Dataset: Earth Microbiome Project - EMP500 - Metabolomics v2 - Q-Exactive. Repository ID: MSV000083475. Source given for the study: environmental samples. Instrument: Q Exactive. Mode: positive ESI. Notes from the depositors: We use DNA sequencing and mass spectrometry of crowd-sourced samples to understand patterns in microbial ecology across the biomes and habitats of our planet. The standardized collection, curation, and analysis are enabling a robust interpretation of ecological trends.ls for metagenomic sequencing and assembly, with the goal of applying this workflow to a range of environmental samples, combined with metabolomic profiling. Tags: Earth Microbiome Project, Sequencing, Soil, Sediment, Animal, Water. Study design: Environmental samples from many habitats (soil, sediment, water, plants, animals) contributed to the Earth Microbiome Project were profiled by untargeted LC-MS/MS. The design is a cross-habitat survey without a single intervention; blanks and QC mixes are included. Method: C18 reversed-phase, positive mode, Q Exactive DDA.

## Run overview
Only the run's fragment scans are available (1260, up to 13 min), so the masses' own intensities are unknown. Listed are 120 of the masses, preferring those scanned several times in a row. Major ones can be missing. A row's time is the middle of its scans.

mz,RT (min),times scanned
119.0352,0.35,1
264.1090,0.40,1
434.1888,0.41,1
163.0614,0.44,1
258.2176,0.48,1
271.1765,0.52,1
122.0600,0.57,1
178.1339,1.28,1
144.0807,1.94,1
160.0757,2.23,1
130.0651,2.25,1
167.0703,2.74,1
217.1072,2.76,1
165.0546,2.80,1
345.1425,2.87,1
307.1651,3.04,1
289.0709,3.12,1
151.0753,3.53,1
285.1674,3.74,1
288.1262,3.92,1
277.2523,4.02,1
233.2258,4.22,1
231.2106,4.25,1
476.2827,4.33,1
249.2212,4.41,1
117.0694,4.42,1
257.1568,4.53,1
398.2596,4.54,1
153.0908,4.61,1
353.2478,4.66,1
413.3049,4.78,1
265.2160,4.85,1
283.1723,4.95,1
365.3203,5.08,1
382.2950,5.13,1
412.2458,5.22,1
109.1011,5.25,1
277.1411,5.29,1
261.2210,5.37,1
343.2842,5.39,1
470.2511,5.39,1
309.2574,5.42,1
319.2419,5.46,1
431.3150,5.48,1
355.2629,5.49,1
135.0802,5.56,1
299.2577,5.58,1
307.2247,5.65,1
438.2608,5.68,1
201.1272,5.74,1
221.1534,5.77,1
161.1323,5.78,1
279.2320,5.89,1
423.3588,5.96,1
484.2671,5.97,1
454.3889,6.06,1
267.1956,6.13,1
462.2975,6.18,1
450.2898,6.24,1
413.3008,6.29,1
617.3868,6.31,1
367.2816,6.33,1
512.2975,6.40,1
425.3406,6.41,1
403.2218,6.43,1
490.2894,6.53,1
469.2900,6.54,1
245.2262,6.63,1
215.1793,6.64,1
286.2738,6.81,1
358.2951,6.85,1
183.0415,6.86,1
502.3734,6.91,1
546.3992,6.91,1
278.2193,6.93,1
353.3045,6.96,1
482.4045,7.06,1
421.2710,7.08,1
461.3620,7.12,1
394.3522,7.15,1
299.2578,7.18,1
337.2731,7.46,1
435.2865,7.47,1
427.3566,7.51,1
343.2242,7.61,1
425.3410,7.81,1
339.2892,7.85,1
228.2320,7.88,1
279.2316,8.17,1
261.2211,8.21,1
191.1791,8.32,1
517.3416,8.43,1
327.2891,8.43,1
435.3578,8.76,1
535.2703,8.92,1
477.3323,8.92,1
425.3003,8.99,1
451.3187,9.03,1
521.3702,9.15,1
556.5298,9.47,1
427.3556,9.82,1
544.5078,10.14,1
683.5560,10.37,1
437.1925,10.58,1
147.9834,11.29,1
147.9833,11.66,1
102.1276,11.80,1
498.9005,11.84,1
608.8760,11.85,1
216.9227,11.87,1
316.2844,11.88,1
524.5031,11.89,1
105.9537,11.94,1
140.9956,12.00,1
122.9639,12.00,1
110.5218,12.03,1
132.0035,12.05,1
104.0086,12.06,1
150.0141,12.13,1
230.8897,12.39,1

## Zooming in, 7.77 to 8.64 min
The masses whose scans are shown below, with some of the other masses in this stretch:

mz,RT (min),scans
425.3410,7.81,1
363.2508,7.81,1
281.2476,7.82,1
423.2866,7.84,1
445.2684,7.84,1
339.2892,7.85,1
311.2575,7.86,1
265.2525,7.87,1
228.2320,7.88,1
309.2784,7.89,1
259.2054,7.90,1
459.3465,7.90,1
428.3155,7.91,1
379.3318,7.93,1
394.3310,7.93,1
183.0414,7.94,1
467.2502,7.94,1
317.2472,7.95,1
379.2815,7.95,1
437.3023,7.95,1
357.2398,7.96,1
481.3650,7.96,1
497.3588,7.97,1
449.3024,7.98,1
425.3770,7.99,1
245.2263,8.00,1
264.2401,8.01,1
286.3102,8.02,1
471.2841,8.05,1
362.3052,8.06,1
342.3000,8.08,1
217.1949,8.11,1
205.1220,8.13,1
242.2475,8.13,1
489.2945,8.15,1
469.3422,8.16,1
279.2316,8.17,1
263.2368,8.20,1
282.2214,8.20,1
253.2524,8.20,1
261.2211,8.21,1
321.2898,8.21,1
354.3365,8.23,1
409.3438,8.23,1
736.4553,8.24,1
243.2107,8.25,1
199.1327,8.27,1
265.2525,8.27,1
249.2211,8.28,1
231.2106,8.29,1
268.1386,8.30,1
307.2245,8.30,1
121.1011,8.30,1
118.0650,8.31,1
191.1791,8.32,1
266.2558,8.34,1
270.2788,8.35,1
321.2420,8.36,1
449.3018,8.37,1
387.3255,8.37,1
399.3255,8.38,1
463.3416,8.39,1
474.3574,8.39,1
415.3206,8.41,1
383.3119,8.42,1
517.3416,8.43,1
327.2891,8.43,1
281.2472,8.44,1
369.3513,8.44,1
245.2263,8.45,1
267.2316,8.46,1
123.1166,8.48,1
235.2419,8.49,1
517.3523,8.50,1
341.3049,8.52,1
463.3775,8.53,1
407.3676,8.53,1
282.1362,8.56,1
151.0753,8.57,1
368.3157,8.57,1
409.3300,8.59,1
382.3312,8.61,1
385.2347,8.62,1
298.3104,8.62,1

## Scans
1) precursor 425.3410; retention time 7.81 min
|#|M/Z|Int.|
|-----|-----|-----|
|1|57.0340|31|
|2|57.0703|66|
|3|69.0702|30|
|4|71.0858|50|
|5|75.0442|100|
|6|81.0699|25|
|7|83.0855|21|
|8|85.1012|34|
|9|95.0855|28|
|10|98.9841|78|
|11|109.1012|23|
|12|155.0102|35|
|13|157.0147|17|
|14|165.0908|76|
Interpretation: Ion formula C29H45O2+; adduct and structure open. Estimated probability 0.97. Class: Steroids and steroid derivatives. This scan alone may not settle the call.
Annotated peaks:
57.0340 = C3H5O+
57.0703 = C4H9+
69.0702 = C5H9+
71.0858 = C5H11+
75.0442 = C3H7O2+
81.0699 = C6H9+
83.0855 = C6H11+
85.1012 = C6H13+
95.0855 = C7H11+
109.1012 = C8H13+
165.0908 = C10H13O2+

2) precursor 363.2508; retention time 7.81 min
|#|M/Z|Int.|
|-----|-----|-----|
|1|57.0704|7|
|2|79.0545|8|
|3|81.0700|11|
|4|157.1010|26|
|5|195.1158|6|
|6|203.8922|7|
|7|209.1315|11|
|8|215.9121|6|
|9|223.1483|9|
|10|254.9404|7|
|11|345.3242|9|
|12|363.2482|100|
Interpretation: Best ion formula, uncertain: C20H36NaO4+. This scan alone may not settle the call.

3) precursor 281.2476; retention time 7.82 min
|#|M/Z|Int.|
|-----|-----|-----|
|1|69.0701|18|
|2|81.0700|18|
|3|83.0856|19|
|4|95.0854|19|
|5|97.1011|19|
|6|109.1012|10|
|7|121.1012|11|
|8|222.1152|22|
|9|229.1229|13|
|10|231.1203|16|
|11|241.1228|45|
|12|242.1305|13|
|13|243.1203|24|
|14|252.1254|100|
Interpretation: Best ion formula, uncertain: C18H33O2+. Much of the strong signal is not assigned to this ion.

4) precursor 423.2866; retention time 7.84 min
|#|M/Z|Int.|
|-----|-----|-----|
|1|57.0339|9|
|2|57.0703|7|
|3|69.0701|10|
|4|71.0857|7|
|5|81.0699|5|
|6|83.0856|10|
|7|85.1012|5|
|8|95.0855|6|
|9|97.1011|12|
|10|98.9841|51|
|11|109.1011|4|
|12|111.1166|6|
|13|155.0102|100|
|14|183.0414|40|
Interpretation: Likely the lipid LPA O-18:1 (C21H43O6P, [M+H]+). Estimated probability 0.75.
Annotated peaks:
57.0339 = C3H5O+
57.0703 = C4H9+
69.0701 = C5H9+
71.0857 = C5H11+
81.0699 = C6H9+
83.0856 = C6H11+
85.1012 = C6H13+
95.0855 = C7H11+
97.1011 = C7H13+
98.9841 = H4O4P+
109.1011 = C8H13+
111.1166 = C8H15+
155.0102 = C3H8O5P+
183.0414 = C5H12O5P+

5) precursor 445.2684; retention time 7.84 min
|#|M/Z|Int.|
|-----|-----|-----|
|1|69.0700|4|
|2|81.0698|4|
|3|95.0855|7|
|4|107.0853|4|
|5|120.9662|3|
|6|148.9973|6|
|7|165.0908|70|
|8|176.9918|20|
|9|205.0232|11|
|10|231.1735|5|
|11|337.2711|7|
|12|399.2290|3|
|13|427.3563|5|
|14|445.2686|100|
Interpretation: Elutes with scan 4, and the two masses fit one molecule, C21H43O6P, as [M+H]+ there and [M+Na]+ here. The ion is then C21H43NaO6P+.
Chance of each structure for C21H43O6P [M+Na]+:
1-O-octadecylglycerone 3-phosphate, CCCCCCCCCCCCCCCCCCOCC(=O)COP(=O)(O)O (0.12)
3-[ethoxy(hydroxy)phosphoryl]oxypropyl hexadecanoate, CCCCCCCCCCCCCCCC(=O)OCCCOP(=O)(O)OCC (0.03)
not listed (0.85)
Annotated peaks:
69.0700 = C5H9+
81.0698 = C6H9+
95.0855 = C7H11+
107.0853 = C8H11+
148.9973 = C2H7NaO4P+
165.0908 = C10H13O2+
176.9918 = C3H7NaO5P+
205.0232 = C5H11NaO5P+
231.1735 = C16H23O+
337.2711 = C19H38NaO3+
445.2686 = C21H43NaO6P+ (precursor)

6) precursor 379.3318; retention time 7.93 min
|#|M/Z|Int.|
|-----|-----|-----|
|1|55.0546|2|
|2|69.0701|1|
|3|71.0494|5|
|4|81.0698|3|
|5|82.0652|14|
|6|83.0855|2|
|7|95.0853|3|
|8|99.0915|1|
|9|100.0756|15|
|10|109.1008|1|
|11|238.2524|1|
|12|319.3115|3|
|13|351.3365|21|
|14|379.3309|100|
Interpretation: Best ion formula, uncertain: C23H43N2O2+. Another ion of the same compound would help confirm this. Estimated probability 0.59.
Annotated peaks:
55.0546 = C4H7+
69.0701 = C5H9+
71.0494 = C4H7O+
81.0698 = C6H9+
82.0652 = C5H8N+
83.0855 = C6H11+
95.0853 = C7H11+
99.0915 = C5H11N2+
100.0756 = C5H10NO+
109.1008 = C8H13+
238.2524 = C16H32N+
319.3115 = C21H39N2+ loss of C2H4O2
351.3365 = C22H43N2O+ loss of CO
379.3309 = C23H43N2O2+ (precursor)

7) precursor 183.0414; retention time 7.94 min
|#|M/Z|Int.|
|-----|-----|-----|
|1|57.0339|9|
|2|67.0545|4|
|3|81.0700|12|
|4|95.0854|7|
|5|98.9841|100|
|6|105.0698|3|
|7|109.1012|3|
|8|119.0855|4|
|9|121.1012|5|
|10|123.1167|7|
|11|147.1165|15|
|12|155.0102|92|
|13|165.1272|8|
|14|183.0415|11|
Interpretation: Ion C5H12O5P+, likely [M+H]+ of C5H11O5P; structure open. This scan alone may not settle the call. Estimated probability 0.79.
Chance of each structure for C5H11O5P [M+H]+:
ethyl oxiran-2-ylmethyl hydrogen phosphate, CCOP(=O)(O)OCC1CO1 (0.16)
CCOP1(=O)OCC(CO)O1 (in silico) (0.08)
not listed (0.76)
Annotated peaks:
57.0339 = C3H5O+
67.0545 = C5H7+
98.9841 = H4O4P+ loss of C5H8O
155.0102 = C3H8O5P+ loss of C2H4
183.0415 = C5H12O5P+ (precursor)

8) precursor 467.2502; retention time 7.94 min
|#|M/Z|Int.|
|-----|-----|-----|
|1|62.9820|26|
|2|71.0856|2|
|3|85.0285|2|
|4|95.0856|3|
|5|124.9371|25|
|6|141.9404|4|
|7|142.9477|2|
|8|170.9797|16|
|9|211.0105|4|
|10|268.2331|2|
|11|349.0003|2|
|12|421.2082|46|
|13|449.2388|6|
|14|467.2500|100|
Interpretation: Neutral losses: H2O to 449.2388, C2H6O to 421.2082. Low-mass fragments fit 95.0856 C7H11+, 85.0285 C4H5O2+.

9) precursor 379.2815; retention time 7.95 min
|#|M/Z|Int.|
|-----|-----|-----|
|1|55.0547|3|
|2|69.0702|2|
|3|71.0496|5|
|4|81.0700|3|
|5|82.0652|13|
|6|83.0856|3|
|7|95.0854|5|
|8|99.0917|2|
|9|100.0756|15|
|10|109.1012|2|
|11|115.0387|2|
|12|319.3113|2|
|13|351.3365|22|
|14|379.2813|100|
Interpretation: Ion formula C21H40NaO4+; adduct and structure open. This scan alone may not settle the call.

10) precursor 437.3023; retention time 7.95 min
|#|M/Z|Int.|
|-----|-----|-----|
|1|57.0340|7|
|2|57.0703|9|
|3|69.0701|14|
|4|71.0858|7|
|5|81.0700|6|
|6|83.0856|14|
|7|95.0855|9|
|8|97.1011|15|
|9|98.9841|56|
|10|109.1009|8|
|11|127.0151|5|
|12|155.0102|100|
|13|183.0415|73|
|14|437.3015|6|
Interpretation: Tentatively the lipid LPA O-19:1 (C22H45O6P, [M+H]+). Estimated probability 0.61.
Annotated peaks:
57.0340 = C3H5O+
57.0703 = C4H9+
69.0701 = C5H9+
71.0858 = C5H11+
81.0700 = C6H9+
83.0856 = C6H11+
95.0855 = C7H11+
97.1011 = C7H13+
98.9841 = H4O4P+
109.1009 = C8H13+
127.0151 = C2H8O4P+
155.0102 = C3H8O5P+
183.0415 = C5H12O5P+
437.3015 = C22H46O6P+ (precursor)

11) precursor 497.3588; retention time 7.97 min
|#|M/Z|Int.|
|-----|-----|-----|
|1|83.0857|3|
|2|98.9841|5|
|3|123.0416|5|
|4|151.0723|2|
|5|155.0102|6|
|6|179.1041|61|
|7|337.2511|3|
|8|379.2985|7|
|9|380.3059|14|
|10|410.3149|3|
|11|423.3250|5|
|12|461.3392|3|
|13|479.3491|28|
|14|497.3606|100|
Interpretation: Best ion formula, uncertain: C30H50NaO4+. This scan alone may not settle the call. Estimated probability 0.62.
Annotated peaks:
83.0857 = C6H11+
123.0416 = C5H8NaO2+
179.1041 = C9H16NaO2+
337.2511 = C22H34NaO+
379.2985 = C27H39O+
423.3250 = C29H43O2+
479.3491 = C30H48NaO3+ loss of H2O
497.3606 = C30H50NaO4+ (precursor)

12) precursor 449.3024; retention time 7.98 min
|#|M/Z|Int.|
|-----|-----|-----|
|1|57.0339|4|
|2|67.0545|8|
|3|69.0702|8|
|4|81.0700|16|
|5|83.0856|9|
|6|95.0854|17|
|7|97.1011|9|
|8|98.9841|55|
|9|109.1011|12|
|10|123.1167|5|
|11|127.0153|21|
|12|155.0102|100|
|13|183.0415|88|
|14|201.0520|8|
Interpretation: Tentatively the lipid LPA O-20:2 (C23H45O6P, [M+H]+). Estimated probability 0.66.
Annotated peaks:
57.0339 = C3H5O+
67.0545 = C5H7+
69.0702 = C5H9+
81.0700 = C6H9+
83.0856 = C6H11+
95.0854 = C7H11+
97.1011 = C7H13+
98.9841 = H4O4P+
109.1011 = C8H13+
123.1167 = C9H15+
127.0153 = C2H8O4P+
155.0102 = C3H8O5P+
183.0415 = C5H12O5P+
201.0520 = C5H14O6P+

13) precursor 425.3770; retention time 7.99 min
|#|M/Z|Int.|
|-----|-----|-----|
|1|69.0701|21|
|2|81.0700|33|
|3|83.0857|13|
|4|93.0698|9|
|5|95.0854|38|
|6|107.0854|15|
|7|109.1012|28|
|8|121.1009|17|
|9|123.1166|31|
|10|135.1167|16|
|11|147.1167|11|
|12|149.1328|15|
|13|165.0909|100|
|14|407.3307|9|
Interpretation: Best ion formula, uncertain: C30H49O+. Estimated probability 0.74.
Annotated peaks:
69.0701 = C5H9+
81.0700 = C6H9+
83.0857 = C6H11+
93.0698 = C7H9+
95.0854 = C7H11+
107.0854 = C8H11+
109.1012 = C8H13+
121.1009 = C9H13+
123.1166 = C9H15+
135.1167 = C10H15+
147.1167 = C11H15+
149.1328 = C11H17+

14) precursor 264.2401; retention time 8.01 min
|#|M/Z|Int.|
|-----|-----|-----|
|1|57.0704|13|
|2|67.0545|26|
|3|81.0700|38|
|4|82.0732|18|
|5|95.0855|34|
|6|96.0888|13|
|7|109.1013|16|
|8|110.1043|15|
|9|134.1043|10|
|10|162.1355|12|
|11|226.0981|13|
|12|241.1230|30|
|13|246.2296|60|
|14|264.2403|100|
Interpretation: Ion formula C18H31O+; adduct and structure open. What was isolated is the M+1 isotope of that ion.

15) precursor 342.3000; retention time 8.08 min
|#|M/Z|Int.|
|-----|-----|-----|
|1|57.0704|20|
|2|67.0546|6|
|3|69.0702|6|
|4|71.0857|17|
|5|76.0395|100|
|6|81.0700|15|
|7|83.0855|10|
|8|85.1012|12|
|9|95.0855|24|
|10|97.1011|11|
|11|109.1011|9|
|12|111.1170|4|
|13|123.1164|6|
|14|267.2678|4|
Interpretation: [M+H]+ of N-Stearoylglycine (C20H39NO3); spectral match. CCCCCCCCCCCCCCCCCC(=O)NCC(=O)O Branching and double-bond position are not determined by this spectrum. (Carboxylic acids and derivatives).
Annotated peaks:
57.0704 = C4H9+
67.0546 = C5H7+
69.0702 = C5H9+
71.0857 = C5H11+
76.0395 = C2H6NO2+
81.0700 = C6H9+
83.0855 = C6H11+
85.1012 = C6H13+
95.0855 = C7H11+
97.1011 = C7H13+
109.1011 = C8H13+
111.1170 = C8H15+
123.1164 = C9H15+
267.2678 = C18H35O+ loss of C2H5NO2

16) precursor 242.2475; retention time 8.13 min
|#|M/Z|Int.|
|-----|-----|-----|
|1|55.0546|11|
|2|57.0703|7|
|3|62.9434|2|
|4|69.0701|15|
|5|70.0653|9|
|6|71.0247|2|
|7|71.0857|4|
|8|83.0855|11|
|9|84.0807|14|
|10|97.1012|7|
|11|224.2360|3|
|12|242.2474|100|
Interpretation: Ion C15H32NO+, likely [M+H]+ of C15H31NO; structure open. Estimated probability 0.91.
Annotated peaks:
55.0546 = C4H7+
57.0703 = C4H9+
69.0701 = C5H9+
70.0653 = C4H8N+
71.0857 = C5H11+
83.0855 = C6H11+
84.0807 = C5H10N+
97.1012 = C7H13+
242.2474 = C15H32NO+ (precursor)

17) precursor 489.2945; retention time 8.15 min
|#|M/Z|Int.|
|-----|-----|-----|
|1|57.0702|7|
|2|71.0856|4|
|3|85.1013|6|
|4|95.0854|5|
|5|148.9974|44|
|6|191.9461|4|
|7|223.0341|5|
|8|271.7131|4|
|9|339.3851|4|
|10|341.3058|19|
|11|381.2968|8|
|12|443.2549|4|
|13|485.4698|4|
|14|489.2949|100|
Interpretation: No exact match. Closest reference: LPA 18:0 ([M+Na]+ 461.2639), shifted by +28.0313 (+C2H4). Ion C23H47NaO7P+, neutral C23H47O7P. Treat the relationship as a lead only.
Annotated peaks:
57.0702 = C4H9+
71.0856 = C5H11+
85.1013 = C6H13+
95.0854 = C7H11+
148.9974 = C2H7NaO4P+
223.0341 = C5H13NaO6P+
341.3058 = C21H41O3+
381.2968 = C21H42NaO4+
489.2949 = C23H47NaO7P+ (precursor)

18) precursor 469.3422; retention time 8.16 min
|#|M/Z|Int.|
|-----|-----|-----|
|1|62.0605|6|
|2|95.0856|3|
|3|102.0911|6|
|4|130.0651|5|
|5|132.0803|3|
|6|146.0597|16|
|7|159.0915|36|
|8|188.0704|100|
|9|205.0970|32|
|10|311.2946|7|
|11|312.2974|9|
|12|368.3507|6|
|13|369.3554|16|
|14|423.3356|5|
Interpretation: Ion C29H45N2O3+, likely [M+H]+ of C29H44N2O3; structure open. Estimated probability 0.96. Class: Carboxylic acids and derivatives.
Annotated peaks:
62.0605 = C2H8NO+
102.0911 = C5H12NO+
130.0651 = C9H8N+
146.0597 = C9H8NO+
159.0915 = C10H11N2+
188.0704 = C11H10NO2+
205.0970 = C11H13N2O2+
311.2946 = C20H39O2+
423.3356 = C28H43N2O+ loss of CH2O2

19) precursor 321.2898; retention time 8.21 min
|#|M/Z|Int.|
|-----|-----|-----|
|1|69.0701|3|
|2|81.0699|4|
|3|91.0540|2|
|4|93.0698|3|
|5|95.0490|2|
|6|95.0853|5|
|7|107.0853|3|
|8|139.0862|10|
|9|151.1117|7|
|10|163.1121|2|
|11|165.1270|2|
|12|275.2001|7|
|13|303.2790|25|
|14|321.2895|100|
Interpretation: Best ion formula, uncertain: C20H37N2O+. Estimated probability 0.88.
Chance of each structure for C20H36N2O [M+H]+:
17-(1H-imidazol-2-yl)heptadec-9-en-7-ol, CCCCCCC(O)CC=CCCCCCCCc1ncc[nH]1 (0.10)
not listed (0.90)
Annotated peaks:
69.0701 = C5H9+
81.0699 = C6H9+
91.0540 = C7H7+
93.0698 = C7H9+
95.0490 = C6H7O+
95.0853 = C7H11+
107.0853 = C8H11+
139.0862 = C7H11N2O+
151.1117 = C10H15O+
163.1121 = C11H15O+
165.1270 = C11H17O+
303.2790 = C20H35N2+ loss of H2O
321.2895 = C20H37N2O+ (precursor)

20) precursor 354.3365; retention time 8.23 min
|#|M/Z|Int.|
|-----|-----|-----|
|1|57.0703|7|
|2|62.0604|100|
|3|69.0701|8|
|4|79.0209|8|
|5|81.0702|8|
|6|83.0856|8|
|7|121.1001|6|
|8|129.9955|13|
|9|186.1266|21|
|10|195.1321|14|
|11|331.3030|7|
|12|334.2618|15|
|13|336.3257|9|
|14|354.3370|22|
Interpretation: NAE 20:1, C22H43NO2, [M+H]+; N-acylethanolamine by its class-specific fragments. Double-bond position and branching are not determined.
Annotated peaks:
57.0703 = C4H9+
62.0604 = C2H8NO+
69.0701 = C5H9+
81.0702 = C6H9+
83.0856 = C6H11+
336.3257 = C22H42NO+ loss of H2O
354.3370 = C22H44NO2+ (precursor)

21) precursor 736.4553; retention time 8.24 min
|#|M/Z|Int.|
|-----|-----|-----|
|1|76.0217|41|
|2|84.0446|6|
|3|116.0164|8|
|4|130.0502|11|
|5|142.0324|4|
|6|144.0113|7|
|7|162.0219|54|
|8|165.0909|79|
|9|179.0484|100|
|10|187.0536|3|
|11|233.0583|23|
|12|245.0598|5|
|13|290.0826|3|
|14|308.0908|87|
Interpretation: Ion formula C39H66N3O8S+; adduct and structure open. Estimated probability 0.96.
Annotated peaks:
76.0217 = C2H6NS+
84.0446 = C4H6NO+
116.0164 = C4H6NOS+
130.0502 = C5H8NO3+
144.0113 = C5H6NO2S+
162.0219 = C5H8NO3S+
165.0909 = C10H13O2+
233.0583 = C8H13N2O4S+

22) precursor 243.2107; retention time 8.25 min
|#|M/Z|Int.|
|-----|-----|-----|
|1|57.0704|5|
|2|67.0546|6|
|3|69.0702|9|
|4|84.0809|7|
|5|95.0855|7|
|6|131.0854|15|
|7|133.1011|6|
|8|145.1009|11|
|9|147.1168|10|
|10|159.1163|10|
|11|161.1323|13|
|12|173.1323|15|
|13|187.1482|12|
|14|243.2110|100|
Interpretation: Neutral losses: C4H8 to 187.1482. Low-mass fragments fit 173.1323 C13H17+, 161.1323 C12H17+, 159.1163 C12H15+, 147.1168 C11H15+, 145.1009 C11H13+, 133.1011 C10H13+, 131.0854 C10H11+, 95.0855 C7H11+, 69.0702 C5H9+, 67.0546 C5H7+, 57.0704 C4H9+.

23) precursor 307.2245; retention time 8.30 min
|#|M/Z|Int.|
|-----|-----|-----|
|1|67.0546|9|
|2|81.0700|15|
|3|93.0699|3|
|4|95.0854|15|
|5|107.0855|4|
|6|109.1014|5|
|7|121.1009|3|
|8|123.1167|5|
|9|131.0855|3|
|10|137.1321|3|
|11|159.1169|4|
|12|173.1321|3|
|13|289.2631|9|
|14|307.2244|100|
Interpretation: Ion formula C17H32NaO3+; adduct and structure open. Another ion of the same compound would help confirm this. Estimated probability 0.91.
Annotated peaks:
67.0546 = C5H7+
81.0700 = C6H9+
93.0699 = C7H9+
95.0854 = C7H11+
107.0855 = C8H11+
109.1014 = C8H13+
121.1009 = C9H13+
123.1167 = C9H15+
131.0855 = C10H11+
137.1321 = C10H17+
159.1169 = C12H15+
307.2244 = C17H32NaO3+ (precursor)

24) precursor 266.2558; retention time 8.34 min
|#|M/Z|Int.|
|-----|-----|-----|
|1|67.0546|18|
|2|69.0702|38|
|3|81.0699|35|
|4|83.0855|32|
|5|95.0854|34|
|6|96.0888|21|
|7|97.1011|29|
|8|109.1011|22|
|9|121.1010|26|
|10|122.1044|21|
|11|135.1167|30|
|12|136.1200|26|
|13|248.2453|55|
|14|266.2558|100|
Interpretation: Ion formula C18H33O+; adduct and structure open. What was isolated is the M+1 isotope of that ion. Estimated probability 0.98.

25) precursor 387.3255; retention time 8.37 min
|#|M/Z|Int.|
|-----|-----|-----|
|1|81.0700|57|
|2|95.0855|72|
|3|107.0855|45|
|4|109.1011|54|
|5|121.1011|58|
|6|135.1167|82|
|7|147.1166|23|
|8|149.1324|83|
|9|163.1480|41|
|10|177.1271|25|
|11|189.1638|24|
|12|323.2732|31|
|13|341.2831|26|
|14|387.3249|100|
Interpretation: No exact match. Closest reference: Lithocholic acid, CC(CCC(=O)O)C1CCC2C3CCC4CC(O)CCC4(C)C3CCC12C ([M+H-H2O]+ 359.2945), shifted by +28.0313 (+C2H4). That gives C26H43O2+.
Annotated peaks:
81.0700 = C6H9+
95.0855 = C7H11+
107.0855 = C8H11+
109.1011 = C8H13+
121.1011 = C9H13+
135.1167 = C10H15+
147.1166 = C11H15+
149.1324 = C11H17+
163.1480 = C12H19+
177.1271 = C12H17O+
189.1638 = C14H21+
323.2732 = C24H35+
387.3249 = C26H43O2+ (precursor)

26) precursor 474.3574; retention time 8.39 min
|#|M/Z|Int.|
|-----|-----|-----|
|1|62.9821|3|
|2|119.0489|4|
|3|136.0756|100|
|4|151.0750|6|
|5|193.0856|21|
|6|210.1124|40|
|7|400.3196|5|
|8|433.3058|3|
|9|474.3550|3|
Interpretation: Ion formula C29H48NO4+; adduct and structure open. Estimated probability 1.00. Class: Carboxylic acids and derivatives.
Annotated peaks:
119.0489 = C8H7O+
136.0756 = C8H10NO+
151.0750 = C9H11O2+
193.0856 = C11H13O3+
210.1124 = C11H16NO3+
400.3196 = C26H42NO2+ loss of C3H6O2
474.3550 = C29H48NO4+ (precursor)

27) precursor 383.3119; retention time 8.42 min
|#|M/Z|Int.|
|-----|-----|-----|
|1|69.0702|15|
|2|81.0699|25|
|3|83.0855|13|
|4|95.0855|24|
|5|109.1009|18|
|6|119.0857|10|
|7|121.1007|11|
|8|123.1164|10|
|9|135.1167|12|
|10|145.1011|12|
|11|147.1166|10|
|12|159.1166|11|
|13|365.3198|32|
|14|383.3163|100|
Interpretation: Low-mass fragments fit 159.1166 C12H15+, 147.1166 C11H15+, 145.1011 C11H13+, 135.1167 C10H15+, 123.1164 C9H15+, 121.1007 C9H13+, 119.0857 C9H11+, 109.1009 C8H13+, 95.0855 C7H11+, 83.0855 C6H11+, 81.0699 C6H9+, 69.0702 C5H9+.

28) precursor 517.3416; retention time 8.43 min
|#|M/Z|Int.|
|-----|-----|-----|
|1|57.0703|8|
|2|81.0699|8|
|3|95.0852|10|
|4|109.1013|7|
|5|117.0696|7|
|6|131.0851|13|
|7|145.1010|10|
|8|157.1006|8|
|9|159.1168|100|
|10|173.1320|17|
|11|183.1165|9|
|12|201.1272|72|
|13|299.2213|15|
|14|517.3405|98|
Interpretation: Best ion formula, uncertain: C33H45N2O3+. Another ion of the same compound would help confirm this. Estimated probability 0.63.
Annotated peaks:
57.0703 = C4H9+
81.0699 = C6H9+
95.0852 = C7H11+
109.1013 = C8H13+
117.0696 = C9H9+
131.0851 = C10H11+
145.1010 = C11H13+
157.1006 = C12H13+
159.1168 = C12H15+
173.1320 = C13H17+
183.1165 = C14H15+
201.1272 = C14H17O+
517.3405 = C33H45N2O3+ (precursor)

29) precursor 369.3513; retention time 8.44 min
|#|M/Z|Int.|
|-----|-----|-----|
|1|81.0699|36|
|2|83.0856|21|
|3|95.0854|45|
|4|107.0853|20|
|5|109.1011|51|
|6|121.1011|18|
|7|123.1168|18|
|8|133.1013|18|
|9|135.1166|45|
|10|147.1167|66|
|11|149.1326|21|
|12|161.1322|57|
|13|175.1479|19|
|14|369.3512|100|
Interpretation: Ion formula C27H45+; adduct and structure open. Estimated probability 1.00. Class: Steroids and steroid derivatives.
Annotated peaks:
81.0699 = C6H9+
83.0856 = C6H11+
95.0854 = C7H11+
107.0853 = C8H11+
109.1011 = C8H13+
121.1011 = C9H13+
123.1168 = C9H15+
133.1013 = C10H13+
135.1166 = C10H15+
147.1167 = C11H15+
149.1326 = C11H17+
161.1322 = C12H17+
175.1479 = C13H19+
369.3512 = C27H45+ (precursor)

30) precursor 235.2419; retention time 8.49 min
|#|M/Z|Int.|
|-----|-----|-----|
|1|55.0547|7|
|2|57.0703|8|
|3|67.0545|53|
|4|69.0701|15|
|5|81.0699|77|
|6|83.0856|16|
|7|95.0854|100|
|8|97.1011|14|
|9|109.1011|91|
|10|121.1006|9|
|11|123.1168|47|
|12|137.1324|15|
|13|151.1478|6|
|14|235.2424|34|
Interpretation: Ion formula C17H31+; adduct and structure open. Estimated probability 1.00.
Chance of each structure:
heptadeca-8,10-dien-7-ol, CCCCCCC=CC=CC(O)CCCCCC as [M+H-H2O]+ (0.07)
heptadeca-9,11-dien-8-ol, CCCCCC=CC=CC(O)CCCCCCC as [M+H-H2O]+ (0.07)
heptadeca-7,9-dien-6-ol, CCCCCCCC=CC=CC(O)CCCCC as [M+H-H2O]+ (0.07)
3Z,6Z,9Z-Heptadecatriene, CCC=CCC=CCC=CCCCCCCC as [M+H]+ (0.07)
not listed (0.72)
Annotated peaks:
55.0547 = C4H7+
57.0703 = C4H9+
67.0545 = C5H7+
69.0701 = C5H9+
81.0699 = C6H9+
83.0856 = C6H11+
95.0854 = C7H11+
97.1011 = C7H13+
109.1011 = C8H13+
121.1006 = C9H13+
123.1168 = C9H15+
137.1324 = C10H17+ loss of C7H14
151.1478 = C11H19+ loss of C6H12
235.2424 = C17H31+ (precursor)

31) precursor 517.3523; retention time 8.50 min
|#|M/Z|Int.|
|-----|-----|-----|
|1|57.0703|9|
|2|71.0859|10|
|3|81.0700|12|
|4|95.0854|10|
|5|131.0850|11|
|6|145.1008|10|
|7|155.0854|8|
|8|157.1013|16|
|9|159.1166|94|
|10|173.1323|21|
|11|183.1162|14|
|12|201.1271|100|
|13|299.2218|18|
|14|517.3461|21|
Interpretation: Best ion formula, uncertain: C31H49O6+. Estimated probability 0.67.
Annotated peaks:
57.0703 = C4H9+
71.0859 = C5H11+
81.0700 = C6H9+
95.0854 = C7H11+
131.0850 = C10H11+
145.1008 = C11H13+
155.0854 = C12H11+
157.1013 = C12H13+
159.1166 = C12H15+
173.1323 = C13H17+
183.1162 = C14H15+
201.1271 = C14H17O+
299.2218 = C17H31O4+
517.3461 = C31H49O6+ (precursor)

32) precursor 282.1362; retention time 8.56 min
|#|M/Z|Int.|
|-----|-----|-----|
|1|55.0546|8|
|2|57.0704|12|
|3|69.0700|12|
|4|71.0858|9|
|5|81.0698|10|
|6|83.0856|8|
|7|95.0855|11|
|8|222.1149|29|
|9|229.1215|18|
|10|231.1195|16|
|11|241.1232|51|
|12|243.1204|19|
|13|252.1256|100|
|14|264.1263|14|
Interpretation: Ranked ion formulas (unconfirmed): C14H21ClN3O+ 0.33; C13H21N3O2P+ 0.12. Neutral losses: H2O to 264.1263, CH2O to 252.1256, C2H4O2 to 222.1149. Low-mass fragments fit 95.0855 C7H11+, 83.0856 C6H11+, 81.0698 C6H9+, 71.0858 C5H11+, 69.0700 C5H9+, 57.0704 C4H9+, 55.0546 C4H7+.

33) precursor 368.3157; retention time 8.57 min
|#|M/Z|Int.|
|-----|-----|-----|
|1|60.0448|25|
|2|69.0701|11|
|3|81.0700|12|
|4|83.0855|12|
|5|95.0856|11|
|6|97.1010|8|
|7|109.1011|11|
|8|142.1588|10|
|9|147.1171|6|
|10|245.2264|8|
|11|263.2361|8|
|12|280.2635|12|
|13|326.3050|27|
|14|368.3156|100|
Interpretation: Best ion formula, uncertain: C22H42NO3+. Estimated probability 0.72.
Annotated peaks:
60.0448 = C2H6NO+
69.0701 = C5H9+
81.0700 = C6H9+
83.0855 = C6H11+
95.0856 = C7H11+
97.1010 = C7H13+
109.1011 = C8H13+
142.1588 = C9H20N+
147.1171 = C11H15+
263.2361 = C18H31O+
280.2635 = C18H34NO+ loss of C4H8O2
326.3050 = C20H40NO2+ loss of C2H2O
368.3156 = C22H42NO3+ (precursor)

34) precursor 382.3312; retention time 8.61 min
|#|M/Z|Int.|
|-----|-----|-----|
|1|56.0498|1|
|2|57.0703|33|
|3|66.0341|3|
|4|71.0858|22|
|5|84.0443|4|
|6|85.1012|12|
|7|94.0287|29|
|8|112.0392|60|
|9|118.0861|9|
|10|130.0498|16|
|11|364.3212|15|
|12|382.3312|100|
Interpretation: Ion C23H44NO3+, likely [M+H]+ of C23H43NO3; structure open. Estimated probability 0.74.
Annotated peaks:
57.0703 = C4H9+
66.0341 = C4H4N+
71.0858 = C5H11+
84.0443 = C4H6NO+
85.1012 = C6H13+
94.0287 = C5H4NO+
112.0392 = C5H6NO2+
118.0861 = C5H12NO2+
130.0498 = C5H8NO3+
364.3212 = C23H42NO2+ loss of H2O
382.3312 = C23H44NO3+ (precursor)

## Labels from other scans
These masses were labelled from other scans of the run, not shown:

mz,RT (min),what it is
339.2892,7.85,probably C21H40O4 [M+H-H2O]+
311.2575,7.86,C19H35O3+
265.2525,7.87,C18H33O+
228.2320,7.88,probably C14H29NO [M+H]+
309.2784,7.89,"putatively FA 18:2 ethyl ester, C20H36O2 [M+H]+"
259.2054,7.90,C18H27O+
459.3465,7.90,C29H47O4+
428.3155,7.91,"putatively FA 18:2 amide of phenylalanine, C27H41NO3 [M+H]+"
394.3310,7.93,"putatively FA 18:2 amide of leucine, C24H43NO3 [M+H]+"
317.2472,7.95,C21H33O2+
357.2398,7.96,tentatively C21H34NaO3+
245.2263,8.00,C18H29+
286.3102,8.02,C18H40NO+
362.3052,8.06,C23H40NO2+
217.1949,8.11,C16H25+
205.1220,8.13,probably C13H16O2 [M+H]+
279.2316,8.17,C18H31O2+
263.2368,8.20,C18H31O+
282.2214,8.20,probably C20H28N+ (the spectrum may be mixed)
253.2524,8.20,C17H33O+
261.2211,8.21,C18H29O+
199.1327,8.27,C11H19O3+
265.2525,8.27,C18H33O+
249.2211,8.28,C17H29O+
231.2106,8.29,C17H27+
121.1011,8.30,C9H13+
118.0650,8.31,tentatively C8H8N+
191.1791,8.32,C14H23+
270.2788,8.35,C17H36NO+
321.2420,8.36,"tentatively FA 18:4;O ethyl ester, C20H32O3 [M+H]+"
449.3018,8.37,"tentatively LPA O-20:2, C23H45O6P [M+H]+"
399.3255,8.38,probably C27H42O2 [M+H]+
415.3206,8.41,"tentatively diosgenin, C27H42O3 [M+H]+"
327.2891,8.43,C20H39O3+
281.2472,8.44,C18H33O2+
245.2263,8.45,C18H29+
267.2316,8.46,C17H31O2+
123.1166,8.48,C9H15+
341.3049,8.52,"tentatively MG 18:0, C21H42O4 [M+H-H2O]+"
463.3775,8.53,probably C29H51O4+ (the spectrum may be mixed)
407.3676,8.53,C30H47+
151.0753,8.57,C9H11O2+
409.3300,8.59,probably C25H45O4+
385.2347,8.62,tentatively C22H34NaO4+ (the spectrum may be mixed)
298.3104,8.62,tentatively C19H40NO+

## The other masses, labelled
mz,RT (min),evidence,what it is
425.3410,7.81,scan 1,probably C29H45O2+
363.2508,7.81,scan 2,tentatively C20H36NaO4+
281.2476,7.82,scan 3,tentatively C18H33O2+ (the spectrum may be mixed)
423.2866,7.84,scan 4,"likely LPA O-18:1, C21H43O6P [M+H]+"
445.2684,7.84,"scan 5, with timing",probably [M+Na]+ of the molecule that gives 423.2866 (likely LPA O-18:1)
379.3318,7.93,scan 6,tentatively C23H43N2O2+
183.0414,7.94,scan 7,probably C5H11O5P [M+H]+
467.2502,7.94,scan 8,not assigned
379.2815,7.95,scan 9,probably C21H40NaO4+
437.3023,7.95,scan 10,"tentatively LPA O-19:1, C22H45O6P [M+H]+"
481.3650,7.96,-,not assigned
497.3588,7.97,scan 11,tentatively C30H50NaO4+
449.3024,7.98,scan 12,"tentatively LPA O-20:2, C23H45O6P [M+H]+"
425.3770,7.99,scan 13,tentatively C30H49O+
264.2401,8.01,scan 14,perhaps an isotope peak of C18H31O+
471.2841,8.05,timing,probably [M+Na]+ of the molecule that gives 449.3024 (tentatively LPA O-20:2)
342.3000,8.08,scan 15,"putatively N-Stearoylglycine or an isomer, C20H39NO3 [M+H]+"
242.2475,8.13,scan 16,probably C15H31NO [M+H]+
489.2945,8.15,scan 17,probably C23H47O7P [M+Na]+
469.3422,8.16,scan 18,probably C29H44N2O3 [M+H]+
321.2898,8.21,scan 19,tentatively C20H37N2O+
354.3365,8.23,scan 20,"NAE 20:1, C22H43NO2 [M+H]+"
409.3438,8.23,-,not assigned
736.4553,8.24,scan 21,C39H66N3O8S+
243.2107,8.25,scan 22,not assigned
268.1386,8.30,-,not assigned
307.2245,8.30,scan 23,probably C17H32NaO3+
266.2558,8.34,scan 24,perhaps an isotope peak of C18H33O+
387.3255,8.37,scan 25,C26H43O2+
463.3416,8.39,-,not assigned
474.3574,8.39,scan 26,C29H48NO4+
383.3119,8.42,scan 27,not assigned
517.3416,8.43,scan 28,tentatively C33H45N2O3+
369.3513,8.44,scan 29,C27H45+
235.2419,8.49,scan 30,C17H31+
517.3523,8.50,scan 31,tentatively C31H49O6+
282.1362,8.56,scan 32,not assigned
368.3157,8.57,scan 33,tentatively C22H42NO3+
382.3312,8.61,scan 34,probably C23H43NO3 [M+H]+

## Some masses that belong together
- At 7.84 min, 2 masses probably come from one molecule, likely LPA O-18:1 (C21H43O6P): 423.2866 [M+H]+ and 445.2684 [M+Na]+.
- At 7.98 min, 2 masses probably come from one molecule, tentatively LPA O-20:2 (C23H45O6P): 449.3024 [M+H]+ and 471.2841 [M+Na]+.